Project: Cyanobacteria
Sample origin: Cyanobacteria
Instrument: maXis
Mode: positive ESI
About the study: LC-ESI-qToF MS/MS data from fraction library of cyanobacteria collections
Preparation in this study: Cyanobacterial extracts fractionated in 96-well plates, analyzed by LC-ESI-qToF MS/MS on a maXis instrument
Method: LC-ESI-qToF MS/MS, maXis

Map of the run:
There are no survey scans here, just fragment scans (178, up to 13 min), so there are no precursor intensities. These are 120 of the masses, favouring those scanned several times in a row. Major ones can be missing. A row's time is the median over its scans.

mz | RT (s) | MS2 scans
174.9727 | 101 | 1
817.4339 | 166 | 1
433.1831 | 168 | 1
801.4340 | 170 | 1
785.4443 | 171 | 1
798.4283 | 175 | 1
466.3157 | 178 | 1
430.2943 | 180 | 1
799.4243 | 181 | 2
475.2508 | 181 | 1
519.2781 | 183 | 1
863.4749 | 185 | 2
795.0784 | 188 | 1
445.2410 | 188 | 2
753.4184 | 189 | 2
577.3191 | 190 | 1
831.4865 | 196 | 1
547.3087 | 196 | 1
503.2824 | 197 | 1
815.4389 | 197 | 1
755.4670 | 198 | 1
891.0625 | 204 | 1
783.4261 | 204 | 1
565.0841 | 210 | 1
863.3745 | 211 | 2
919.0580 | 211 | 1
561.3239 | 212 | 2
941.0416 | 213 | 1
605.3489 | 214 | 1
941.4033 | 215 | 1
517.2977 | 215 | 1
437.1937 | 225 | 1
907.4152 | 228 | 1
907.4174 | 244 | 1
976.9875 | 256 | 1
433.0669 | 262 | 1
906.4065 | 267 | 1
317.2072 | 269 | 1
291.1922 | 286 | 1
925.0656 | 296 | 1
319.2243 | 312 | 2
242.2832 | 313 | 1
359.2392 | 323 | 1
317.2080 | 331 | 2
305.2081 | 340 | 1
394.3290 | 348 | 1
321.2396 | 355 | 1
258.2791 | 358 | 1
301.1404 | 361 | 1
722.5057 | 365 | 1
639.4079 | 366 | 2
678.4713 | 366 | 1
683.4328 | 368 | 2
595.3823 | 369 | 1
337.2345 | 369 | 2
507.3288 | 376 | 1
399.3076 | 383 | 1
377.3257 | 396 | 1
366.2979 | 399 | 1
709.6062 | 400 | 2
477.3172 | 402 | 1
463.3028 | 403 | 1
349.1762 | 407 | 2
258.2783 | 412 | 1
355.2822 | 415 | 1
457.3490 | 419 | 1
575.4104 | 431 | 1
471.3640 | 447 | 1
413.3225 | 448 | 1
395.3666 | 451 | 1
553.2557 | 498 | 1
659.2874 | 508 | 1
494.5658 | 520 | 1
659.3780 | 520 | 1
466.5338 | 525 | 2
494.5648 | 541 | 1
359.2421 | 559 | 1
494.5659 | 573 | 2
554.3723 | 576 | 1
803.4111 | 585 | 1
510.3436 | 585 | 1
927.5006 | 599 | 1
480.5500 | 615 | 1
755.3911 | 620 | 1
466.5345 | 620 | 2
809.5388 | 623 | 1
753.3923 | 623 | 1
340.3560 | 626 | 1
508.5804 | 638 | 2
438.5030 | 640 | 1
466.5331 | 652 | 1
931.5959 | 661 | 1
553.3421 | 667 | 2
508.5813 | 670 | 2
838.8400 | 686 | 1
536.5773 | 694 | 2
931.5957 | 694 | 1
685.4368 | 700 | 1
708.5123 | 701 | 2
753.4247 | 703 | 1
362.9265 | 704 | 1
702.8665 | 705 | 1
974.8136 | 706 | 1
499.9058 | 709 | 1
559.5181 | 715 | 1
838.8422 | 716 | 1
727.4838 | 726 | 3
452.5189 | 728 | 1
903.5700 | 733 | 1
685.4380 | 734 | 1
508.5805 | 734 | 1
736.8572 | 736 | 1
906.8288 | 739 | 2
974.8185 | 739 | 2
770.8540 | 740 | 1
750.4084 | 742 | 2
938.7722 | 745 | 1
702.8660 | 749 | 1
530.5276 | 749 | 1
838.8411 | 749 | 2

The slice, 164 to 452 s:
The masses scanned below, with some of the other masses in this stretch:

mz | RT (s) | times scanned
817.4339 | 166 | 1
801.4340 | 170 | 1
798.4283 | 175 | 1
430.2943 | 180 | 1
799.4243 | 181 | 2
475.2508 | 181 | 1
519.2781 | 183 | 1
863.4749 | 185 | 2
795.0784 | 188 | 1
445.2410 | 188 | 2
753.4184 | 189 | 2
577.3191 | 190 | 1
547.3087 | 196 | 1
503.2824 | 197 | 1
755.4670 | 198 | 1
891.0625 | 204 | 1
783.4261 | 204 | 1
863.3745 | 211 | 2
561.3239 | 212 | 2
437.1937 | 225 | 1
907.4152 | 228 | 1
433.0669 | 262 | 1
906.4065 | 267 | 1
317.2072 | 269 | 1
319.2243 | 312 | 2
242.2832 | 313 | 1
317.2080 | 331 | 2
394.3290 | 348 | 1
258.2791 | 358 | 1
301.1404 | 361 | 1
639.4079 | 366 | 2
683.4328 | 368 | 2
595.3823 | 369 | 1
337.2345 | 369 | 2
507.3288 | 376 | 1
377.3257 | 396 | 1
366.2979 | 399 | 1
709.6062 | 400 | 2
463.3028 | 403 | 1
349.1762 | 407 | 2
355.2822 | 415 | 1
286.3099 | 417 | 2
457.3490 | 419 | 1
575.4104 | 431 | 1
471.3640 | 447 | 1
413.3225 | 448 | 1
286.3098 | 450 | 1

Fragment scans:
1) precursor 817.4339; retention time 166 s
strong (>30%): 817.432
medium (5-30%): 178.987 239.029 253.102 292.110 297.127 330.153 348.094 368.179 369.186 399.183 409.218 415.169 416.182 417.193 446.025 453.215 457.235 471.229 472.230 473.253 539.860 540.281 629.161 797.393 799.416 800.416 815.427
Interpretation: Tentatively metildigoxin, COC1C(O)CC(OC2C(O)CC(OC3C(O)CC(OC4CCC5(C)C(CCC6C5CC(O)C5(C)C(C7=CC(=O)OC7)CCC65O)C4)OC3C)OC2C)OC1C (C42H66O14, [M+Na]+). Estimated probability 0.57.
Candidates for C42H66O14 [M+Na]+, with the chance of each: metildigoxin, COC1C(O)CC(OC2C(O)CC(OC3C(O)CC(OC4CCC5(C)C(CCC6C5CC(O)C5(C)C(C7=CC(=O)OC7)CCC65O)C4)OC3C)OC2C)OC1C (0.57); other (0.43)
Fragment ions: m/z 239.029 C12H8NaO4+; m/z 453.215 C23H33O9+; m/z 457.235 C21H38NaO9+; m/z 799.416 C42H64NaO13+ loss of H2O

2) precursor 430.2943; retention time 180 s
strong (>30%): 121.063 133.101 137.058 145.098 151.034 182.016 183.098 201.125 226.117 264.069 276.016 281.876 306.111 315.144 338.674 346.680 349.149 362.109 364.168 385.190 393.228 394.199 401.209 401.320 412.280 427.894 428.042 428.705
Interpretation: Best ion formula, uncertain: C26H40NO4+. A better scan would help confirm this. Some main peaks are unassigned, so the spectrum may be mixed.

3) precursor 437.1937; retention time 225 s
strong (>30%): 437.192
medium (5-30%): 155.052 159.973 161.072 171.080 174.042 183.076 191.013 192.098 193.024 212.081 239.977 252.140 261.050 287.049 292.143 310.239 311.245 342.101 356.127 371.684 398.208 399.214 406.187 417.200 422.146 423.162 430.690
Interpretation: Best ion formula, uncertain: C24H30NaO6+. Another ion of the same compound would help confirm this.

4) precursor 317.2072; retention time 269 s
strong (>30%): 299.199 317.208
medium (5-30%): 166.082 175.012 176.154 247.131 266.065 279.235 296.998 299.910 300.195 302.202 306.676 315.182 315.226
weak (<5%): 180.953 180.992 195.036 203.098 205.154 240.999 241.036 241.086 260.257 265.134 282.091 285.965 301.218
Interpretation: Best ion formula, uncertain: C18H30NaO3+. Another ion of the same compound would help confirm this.

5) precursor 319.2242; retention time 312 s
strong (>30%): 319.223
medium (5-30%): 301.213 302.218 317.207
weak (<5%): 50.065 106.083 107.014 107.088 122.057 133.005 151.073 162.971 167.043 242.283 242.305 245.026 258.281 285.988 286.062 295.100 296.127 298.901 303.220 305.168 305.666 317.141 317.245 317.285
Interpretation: Best ion formula, uncertain: C20H31O3+. A better scan would help confirm this.

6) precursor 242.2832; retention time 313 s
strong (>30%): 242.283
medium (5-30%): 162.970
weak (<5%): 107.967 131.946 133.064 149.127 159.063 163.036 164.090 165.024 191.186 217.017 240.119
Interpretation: Best ion formula, uncertain: C16H36N+. A better scan would help confirm this.

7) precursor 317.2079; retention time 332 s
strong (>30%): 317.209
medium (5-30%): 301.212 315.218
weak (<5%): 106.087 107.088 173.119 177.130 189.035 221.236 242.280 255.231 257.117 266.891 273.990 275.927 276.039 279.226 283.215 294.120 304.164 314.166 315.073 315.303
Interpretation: Best ion formula, uncertain: C18H30NaO3+. Another ion of the same compound would help confirm this.

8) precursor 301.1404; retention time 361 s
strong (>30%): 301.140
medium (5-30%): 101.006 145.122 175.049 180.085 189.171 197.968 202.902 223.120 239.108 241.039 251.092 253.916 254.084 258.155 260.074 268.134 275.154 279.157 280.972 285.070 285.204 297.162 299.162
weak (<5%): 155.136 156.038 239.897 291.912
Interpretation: Best ion formula, uncertain: C16H22NaO4+. Another ion of the same compound would help confirm this.

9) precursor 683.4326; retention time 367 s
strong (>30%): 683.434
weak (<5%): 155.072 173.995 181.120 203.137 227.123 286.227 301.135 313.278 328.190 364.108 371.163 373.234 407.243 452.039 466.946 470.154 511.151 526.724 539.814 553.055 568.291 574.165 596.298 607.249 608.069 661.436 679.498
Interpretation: Best ion formula, uncertain: C35H64NaO11+. Another ion of the same compound would help confirm this.

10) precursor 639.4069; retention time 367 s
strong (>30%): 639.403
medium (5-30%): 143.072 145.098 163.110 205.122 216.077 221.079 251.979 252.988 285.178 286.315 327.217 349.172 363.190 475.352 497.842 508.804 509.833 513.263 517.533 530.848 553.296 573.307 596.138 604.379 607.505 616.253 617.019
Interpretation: Best ion formula, uncertain: C33H60NaO10+. Another ion of the same compound would help confirm this.

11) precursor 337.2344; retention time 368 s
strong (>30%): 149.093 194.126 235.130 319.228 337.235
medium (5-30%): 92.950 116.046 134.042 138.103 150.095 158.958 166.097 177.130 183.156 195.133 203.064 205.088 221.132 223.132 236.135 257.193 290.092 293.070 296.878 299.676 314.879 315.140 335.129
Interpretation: Best ion formula, uncertain: C20H33O4+. A better scan would help confirm this. Some main peaks are unassigned, so the spectrum may be mixed.

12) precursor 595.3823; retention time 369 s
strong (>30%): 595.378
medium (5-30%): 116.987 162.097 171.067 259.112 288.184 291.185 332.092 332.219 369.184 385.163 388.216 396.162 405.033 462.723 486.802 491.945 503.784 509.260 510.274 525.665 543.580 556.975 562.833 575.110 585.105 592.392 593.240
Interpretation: Best ion formula, uncertain: C31H56NaO9+. Another ion of the same compound would help confirm this.

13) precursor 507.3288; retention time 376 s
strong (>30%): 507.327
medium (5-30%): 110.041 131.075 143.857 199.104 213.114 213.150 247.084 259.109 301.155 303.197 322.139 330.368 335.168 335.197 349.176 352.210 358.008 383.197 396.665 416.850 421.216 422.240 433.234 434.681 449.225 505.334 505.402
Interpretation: Best ion formula, uncertain: C29H47O7+. A better scan would help confirm this.

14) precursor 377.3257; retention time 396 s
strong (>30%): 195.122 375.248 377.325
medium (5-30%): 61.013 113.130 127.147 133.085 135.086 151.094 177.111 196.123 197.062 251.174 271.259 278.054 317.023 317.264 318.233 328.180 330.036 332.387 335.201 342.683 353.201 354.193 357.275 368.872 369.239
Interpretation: Best ion formula, uncertain: C21H45O5+.

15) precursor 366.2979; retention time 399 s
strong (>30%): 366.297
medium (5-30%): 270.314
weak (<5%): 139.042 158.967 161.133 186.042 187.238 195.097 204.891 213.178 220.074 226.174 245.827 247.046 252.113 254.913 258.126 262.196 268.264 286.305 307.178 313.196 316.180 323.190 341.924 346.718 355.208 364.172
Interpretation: Best ion formula, uncertain: C20H41NNaO3+. Another ion of the same compound would help confirm this.

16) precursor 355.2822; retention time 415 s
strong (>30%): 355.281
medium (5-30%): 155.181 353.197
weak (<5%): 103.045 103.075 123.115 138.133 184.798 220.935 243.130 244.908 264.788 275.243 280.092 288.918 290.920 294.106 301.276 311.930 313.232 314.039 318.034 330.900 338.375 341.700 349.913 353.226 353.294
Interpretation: Best ion formula, uncertain: C19H40NaO4+. Another ion of the same compound would help confirm this.

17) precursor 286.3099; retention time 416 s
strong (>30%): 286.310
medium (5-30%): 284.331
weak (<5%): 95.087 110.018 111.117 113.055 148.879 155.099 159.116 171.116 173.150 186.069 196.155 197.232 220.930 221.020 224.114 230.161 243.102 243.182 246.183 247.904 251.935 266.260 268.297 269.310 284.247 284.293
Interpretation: Best ion formula, uncertain: C18H40NO+. A better scan would help confirm this.

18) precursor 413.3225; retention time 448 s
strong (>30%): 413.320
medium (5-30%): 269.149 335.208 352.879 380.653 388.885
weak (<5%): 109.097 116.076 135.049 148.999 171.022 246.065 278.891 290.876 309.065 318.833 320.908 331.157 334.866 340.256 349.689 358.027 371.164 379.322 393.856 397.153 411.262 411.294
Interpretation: Best ion formula, uncertain: C22H46NaO5+. Another ion of the same compound would help confirm this.

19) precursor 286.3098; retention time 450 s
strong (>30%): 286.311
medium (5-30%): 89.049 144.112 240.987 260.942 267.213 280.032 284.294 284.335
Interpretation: Best ion formula, uncertain: C18H40NO+. A better scan would help confirm this.

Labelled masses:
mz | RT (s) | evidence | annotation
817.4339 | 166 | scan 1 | tentatively metildigoxin, C42H66O14 [M+Na]+
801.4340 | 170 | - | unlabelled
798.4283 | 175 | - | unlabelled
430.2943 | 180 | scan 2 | tentatively C26H40NO4+ (the spectrum may be mixed)
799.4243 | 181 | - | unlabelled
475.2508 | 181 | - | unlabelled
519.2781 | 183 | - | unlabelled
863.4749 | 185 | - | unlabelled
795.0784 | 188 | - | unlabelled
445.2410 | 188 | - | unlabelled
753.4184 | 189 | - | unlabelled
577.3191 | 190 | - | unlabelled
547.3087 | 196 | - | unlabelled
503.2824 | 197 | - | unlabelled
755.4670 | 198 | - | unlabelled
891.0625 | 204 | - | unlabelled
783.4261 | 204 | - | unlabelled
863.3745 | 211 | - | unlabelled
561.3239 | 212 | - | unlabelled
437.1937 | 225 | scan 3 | tentatively C24H30NaO6+
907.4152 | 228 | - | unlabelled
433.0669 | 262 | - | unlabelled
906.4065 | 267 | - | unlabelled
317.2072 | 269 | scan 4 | tentatively C18H30NaO3+
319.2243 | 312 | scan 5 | tentatively C20H31O3+
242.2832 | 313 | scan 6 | tentatively C16H36N+
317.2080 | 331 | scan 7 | tentatively C18H30NaO3+
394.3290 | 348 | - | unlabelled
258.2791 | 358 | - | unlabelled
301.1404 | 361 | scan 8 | tentatively C16H22NaO4+
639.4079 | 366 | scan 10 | tentatively C33H60NaO10+
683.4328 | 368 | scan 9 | tentatively C35H64NaO11+
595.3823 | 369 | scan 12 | tentatively C31H56NaO9+
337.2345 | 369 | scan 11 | tentatively C20H33O4+ (the spectrum may be mixed)
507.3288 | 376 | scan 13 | tentatively C29H47O7+
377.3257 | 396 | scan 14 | tentatively C21H45O5+
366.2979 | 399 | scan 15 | tentatively C20H41NNaO3+
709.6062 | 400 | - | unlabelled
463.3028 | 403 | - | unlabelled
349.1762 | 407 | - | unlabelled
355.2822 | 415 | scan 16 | tentatively C19H40NaO4+
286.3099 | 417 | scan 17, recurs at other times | tentatively C18H40NO+ (perhaps background, or a peak's tail)
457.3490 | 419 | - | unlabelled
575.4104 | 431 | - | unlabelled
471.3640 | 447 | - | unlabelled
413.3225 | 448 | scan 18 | tentatively C22H46NaO5+
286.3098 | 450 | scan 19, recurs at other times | tentatively C18H40NO+ (perhaps background, or a peak's tail)